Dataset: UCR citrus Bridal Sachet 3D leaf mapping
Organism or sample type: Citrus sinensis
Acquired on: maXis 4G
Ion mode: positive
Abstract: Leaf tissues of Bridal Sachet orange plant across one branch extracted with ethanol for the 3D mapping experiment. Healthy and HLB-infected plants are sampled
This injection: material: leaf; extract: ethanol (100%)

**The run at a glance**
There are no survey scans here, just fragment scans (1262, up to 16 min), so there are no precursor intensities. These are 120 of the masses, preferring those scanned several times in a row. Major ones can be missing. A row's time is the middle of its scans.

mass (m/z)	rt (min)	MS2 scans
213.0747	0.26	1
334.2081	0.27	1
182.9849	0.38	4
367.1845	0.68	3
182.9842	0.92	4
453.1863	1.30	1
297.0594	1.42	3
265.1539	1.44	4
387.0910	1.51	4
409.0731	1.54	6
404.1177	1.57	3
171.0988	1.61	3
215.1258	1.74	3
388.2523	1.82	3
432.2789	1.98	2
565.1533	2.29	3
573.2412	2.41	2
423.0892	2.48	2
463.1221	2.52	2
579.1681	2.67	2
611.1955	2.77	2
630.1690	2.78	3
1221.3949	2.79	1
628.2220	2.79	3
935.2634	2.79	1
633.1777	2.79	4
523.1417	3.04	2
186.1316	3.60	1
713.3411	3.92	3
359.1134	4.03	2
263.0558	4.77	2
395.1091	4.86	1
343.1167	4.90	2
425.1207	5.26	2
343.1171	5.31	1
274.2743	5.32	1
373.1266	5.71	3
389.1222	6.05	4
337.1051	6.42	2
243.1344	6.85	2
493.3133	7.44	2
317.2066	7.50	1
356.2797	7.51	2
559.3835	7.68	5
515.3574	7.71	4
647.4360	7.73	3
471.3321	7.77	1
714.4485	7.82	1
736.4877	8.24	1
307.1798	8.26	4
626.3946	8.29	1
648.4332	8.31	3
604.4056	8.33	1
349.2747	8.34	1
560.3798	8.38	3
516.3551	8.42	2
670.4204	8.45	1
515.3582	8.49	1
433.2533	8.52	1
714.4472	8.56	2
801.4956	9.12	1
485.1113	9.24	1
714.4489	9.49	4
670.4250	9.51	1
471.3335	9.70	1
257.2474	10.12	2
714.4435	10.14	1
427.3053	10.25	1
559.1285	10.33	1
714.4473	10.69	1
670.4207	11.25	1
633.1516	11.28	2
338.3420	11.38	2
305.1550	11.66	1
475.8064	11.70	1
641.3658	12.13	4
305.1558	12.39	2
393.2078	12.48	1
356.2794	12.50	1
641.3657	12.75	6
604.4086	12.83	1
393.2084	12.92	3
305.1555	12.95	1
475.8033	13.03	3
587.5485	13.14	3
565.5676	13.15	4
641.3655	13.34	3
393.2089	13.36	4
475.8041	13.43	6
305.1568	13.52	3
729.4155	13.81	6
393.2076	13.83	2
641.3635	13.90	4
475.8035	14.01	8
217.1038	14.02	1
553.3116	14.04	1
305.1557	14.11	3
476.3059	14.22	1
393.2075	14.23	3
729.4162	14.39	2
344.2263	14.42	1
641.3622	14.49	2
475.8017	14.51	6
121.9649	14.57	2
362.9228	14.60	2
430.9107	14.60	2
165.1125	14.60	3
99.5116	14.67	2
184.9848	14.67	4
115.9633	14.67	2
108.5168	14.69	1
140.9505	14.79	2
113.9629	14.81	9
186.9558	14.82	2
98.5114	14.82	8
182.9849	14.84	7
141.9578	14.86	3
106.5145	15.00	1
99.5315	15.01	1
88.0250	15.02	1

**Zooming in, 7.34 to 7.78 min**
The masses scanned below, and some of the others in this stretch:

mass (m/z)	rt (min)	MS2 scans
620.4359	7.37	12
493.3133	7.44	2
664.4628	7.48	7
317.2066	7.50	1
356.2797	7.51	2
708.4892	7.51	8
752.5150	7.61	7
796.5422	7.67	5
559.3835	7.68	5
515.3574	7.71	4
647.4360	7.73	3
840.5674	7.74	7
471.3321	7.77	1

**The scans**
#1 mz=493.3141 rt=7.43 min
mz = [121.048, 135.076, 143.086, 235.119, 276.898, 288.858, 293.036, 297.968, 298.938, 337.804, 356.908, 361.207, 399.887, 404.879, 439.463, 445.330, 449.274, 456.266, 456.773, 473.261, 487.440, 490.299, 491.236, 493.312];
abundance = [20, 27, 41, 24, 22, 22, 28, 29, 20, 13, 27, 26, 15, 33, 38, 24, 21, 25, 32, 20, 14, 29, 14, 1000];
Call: Ion formula C26H46NaO7+; adduct and structure open. Another ion of the same compound would help confirm this.

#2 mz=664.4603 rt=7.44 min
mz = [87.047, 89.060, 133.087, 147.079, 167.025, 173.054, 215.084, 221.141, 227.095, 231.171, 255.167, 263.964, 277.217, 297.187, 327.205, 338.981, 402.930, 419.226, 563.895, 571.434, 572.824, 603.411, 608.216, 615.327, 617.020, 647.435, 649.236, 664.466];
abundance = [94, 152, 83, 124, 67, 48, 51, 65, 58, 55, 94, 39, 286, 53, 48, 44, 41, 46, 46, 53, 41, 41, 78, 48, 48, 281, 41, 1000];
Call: Tentative composition C34H66NO11+. This scan alone may not settle the call. (p = 0.72).
Fragment ions: 89.060 C4H9O2+; 147.079 C10H11O+; 215.084 C17H11+; 231.171 C16H23O+; 277.217 C18H29O2+; 297.187 C13H29O7+; 419.226 C20H35O9+; 603.411 C32H59O10+; 647.435 C34H63O11+; 664.466 precursor

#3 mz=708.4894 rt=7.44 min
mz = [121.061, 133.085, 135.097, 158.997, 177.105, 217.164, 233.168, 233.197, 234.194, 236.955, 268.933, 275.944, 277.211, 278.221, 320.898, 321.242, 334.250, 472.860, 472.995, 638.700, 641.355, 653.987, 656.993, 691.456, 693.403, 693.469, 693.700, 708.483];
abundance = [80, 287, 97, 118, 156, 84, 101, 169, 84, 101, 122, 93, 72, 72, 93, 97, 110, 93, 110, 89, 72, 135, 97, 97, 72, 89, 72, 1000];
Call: Ion formula C36H70NO12+; adduct and structure open. This scan alone may not settle the call.

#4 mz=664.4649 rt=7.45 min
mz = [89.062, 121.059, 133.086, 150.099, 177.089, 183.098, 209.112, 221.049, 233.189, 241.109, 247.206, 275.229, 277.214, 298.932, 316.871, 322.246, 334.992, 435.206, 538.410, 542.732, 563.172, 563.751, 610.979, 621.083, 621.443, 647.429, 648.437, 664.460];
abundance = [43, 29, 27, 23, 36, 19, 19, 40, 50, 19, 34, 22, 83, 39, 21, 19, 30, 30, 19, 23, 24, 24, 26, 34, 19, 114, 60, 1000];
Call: Tentative composition C34H66NO11+. This scan alone may not settle the call.

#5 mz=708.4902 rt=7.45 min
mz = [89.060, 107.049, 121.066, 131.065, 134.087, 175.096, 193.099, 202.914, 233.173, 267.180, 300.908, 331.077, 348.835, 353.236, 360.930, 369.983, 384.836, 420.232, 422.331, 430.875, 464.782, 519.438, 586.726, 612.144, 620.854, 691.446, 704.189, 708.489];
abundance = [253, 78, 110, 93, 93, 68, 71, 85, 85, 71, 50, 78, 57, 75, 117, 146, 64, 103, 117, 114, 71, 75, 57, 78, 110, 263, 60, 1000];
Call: Ion formula C36H70NO12+; adduct and structure open. This scan alone may not settle the call.

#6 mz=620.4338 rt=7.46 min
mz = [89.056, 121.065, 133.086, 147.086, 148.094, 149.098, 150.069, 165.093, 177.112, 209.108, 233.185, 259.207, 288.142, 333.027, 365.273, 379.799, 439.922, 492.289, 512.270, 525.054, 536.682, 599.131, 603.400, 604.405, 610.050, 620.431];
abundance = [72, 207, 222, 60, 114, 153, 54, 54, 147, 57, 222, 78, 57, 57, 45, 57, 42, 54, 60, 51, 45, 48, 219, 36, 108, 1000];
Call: Tentative composition C32H62NO10+. This scan alone may not settle the call.

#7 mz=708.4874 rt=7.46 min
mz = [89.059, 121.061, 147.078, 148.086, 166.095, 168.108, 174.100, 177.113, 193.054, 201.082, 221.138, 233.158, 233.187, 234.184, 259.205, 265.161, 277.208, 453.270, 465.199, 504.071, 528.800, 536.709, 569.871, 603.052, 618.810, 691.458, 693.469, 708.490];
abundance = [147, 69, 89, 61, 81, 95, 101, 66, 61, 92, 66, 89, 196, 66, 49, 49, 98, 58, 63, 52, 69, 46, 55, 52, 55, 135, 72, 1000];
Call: Ion formula C36H70NO12+; adduct and structure open. This scan alone may not settle the call.

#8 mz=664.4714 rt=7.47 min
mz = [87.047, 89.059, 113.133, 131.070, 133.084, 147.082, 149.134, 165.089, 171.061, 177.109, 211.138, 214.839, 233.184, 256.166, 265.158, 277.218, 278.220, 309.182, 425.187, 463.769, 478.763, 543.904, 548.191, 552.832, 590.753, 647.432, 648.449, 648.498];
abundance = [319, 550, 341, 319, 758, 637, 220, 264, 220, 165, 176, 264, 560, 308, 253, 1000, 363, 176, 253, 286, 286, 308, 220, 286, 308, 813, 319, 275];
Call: By mass alone: 113.133 C8H17+, 89.059 C4H9O2+. Commonly read as 89.059 (polyethylene glycol unit), though other structures fit. No formula scored well. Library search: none.

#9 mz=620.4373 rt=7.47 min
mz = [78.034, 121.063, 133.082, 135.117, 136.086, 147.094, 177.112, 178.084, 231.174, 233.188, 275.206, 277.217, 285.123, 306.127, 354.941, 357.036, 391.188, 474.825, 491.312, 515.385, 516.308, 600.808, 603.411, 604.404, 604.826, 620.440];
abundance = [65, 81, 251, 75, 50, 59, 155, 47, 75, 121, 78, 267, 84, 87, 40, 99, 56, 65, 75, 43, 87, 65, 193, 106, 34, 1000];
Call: Tentative composition C32H62NO10+. (p = 0.58).
Fragment ions: 121.063 C8H9O+; 135.117 C10H15+; 231.174 C16H23O+; 277.217 C18H29O2+; 603.411 C32H59O10+; 604.404 C31H58NO10+; 620.440 precursor

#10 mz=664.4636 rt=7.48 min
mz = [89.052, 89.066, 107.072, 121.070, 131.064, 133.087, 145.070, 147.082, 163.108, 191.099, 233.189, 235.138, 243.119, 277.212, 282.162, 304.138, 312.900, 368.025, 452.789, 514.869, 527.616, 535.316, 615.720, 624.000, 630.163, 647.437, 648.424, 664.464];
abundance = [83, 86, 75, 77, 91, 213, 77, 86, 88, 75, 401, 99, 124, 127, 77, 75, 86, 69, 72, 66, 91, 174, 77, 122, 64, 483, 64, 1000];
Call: Tentative composition C34H66NO11+. This scan alone may not settle the call.

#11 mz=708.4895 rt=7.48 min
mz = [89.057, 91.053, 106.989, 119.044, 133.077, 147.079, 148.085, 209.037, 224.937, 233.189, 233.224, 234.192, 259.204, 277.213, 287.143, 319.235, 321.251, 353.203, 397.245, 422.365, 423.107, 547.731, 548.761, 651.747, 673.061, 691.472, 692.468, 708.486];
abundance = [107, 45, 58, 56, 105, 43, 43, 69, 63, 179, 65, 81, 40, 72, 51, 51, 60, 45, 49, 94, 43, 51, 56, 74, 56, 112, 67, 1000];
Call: Ion formula C36H70NO12+; adduct and structure open. This scan alone may not settle the call.

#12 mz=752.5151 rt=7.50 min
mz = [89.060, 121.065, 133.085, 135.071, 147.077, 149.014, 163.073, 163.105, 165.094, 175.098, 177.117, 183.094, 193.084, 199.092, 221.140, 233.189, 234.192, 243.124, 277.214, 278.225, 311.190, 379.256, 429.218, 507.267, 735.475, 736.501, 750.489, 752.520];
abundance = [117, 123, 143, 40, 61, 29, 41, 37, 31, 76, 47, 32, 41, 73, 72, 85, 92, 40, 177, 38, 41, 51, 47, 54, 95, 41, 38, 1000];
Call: Tentative composition C38H74NO13+. (p = 0.58).
Fragment ions: 89.060 C4H9O2+; 121.065 C8H9O+; 133.085 C6H13O3+; 193.084 C11H13O3+; 277.214 C18H29O2+; 752.520 precursor

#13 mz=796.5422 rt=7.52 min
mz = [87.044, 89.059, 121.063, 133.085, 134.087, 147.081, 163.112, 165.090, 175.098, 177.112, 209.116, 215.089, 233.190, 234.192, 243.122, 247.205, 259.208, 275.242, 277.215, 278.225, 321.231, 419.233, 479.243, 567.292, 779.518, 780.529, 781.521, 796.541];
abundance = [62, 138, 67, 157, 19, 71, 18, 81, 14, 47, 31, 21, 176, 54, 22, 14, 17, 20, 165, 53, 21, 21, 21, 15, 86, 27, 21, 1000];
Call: Tentatively Triton X-100.13, CC(C)(C)CC(C)(C)c1ccc(OCCOCCOCCOCCOCCOCCOCCOCCOCCOCCOCCOCCOCCO)cc1 or a related isomer (C40H74O14, [M+NH4]+). (p = 0.52).
Fragment ions: 87.044 C4H7O2+; 89.059 C4H9O2+; 121.063 C8H9O+; 133.085 C6H13O3+; 147.081 C10H11O+; 163.112 C11H15O+; 165.090 C10H13O2+; 209.116 C12H17O3+; 215.089 C10H15O5+; 243.122 C12H19O5+; 247.205 C17H27O+; 277.215 C18H29O2+; 419.233 C31H31O+; 479.243 C22H39O11+; 779.518 C40H75O14+; 796.541 precursor
Ranked candidates for C40H74O14 [M+NH4]+: Triton X-100.13, CC(C)(C)CC(C)(C)c1ccc(OCCOCCOCCOCCOCCOCCOCCOCCOCCOCCOCCOCCOCCO)cc1 (33%); CCCCCCCCc1ccc(OCCOCCOCCOCCOCCOCCOCCOCCOCCOCCOCCOCCOCCO)cc1 (11%); other (56%)

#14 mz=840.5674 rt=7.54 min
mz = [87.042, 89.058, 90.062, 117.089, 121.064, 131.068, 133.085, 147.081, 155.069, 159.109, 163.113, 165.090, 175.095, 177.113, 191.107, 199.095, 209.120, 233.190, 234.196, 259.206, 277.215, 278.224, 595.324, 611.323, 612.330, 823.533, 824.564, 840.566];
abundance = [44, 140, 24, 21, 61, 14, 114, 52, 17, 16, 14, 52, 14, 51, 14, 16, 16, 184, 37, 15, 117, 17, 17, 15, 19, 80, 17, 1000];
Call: Tentative composition C42H82NO15+. (p = 0.74).
Fragment ions: 89.058 C4H9O2+; 117.089 C6H13O2+; 121.064 C8H9O+; 133.085 C6H13O3+; 147.081 C10H11O+; 155.069 C8H11O3+; 165.090 C10H13O2+; 175.095 C8H15O4+; 191.107 C12H15O2+; 199.095 C10H15O4+; 259.206 C18H27O+; 277.215 C18H29O2+; 595.324 C28H51O13+; 611.323 C28H51O14+; 823.533 C42H79O15+; 840.566 precursor

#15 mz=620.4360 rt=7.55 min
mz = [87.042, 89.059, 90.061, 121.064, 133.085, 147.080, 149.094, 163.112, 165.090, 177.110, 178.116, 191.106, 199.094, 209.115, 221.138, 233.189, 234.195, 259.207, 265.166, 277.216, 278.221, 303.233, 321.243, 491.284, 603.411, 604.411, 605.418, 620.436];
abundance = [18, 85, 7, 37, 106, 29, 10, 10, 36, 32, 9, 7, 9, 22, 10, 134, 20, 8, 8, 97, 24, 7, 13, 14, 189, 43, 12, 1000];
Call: [M+NH4]+ of C32H58O10; best candidate, uncertain: Igepal CA, CC(C)(C)CC(C)(C)c1ccc(OCCOCCOCCOCCOCCOCCOCCOCCOCCO)cc1. (p = 0.59). Likely class: Benzene and substituted derivatives.
Fragment ions: 89.059 C4H9O2+; 121.064 C8H9O+; 133.085 C6H13O3+; 147.080 C10H11O+; 149.094 C10H13O+; 163.112 C11H15O+; 165.090 C10H13O2+; 199.094 C10H15O4+; 209.115 C12H17O3+; 221.138 C10H21O5+; 259.207 C18H27O+; 277.216 C18H29O2+; 491.284 C24H43O10+; 603.411 C32H59O10+; 620.436 precursor
Ranked candidates for C32H58O10 [M+NH4]+: Igepal CA, CC(C)(C)CC(C)(C)c1ccc(OCCOCCOCCOCCOCCOCCOCCOCCOCCO)cc1 (59%); CCCCCCCCc1ccc(OCCOCCOCCOCCOCCOCCOCCOCCOCCO)cc1 (13%); other (28%)

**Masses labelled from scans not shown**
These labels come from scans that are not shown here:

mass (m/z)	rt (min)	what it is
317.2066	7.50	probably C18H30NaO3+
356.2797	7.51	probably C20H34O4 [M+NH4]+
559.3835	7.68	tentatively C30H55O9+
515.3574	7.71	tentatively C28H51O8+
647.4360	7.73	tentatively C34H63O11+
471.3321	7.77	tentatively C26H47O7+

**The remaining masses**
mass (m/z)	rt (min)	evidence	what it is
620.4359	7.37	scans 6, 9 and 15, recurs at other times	tentatively Igepal CA, C32H58O10 [M+NH4]+, usually a lab contaminant (perhaps background, or a peak's tail)
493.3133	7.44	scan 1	probably C26H46NaO7+
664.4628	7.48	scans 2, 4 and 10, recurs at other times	tentatively C34H66NO11+ (perhaps background, or a peak's tail)
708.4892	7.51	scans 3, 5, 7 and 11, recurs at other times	probably C36H70NO12+ (perhaps background, or a peak's tail)
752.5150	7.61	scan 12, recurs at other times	tentatively C38H74NO13+ (perhaps background, or a peak's tail)
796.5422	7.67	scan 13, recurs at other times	tentatively Triton X-100.13 or an isomer, C40H74O14 [M+NH4]+, usually a lab contaminant (perhaps background, or a peak's tail)
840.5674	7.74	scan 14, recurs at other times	tentatively C42H82NO15+ (perhaps background, or a peak's tail)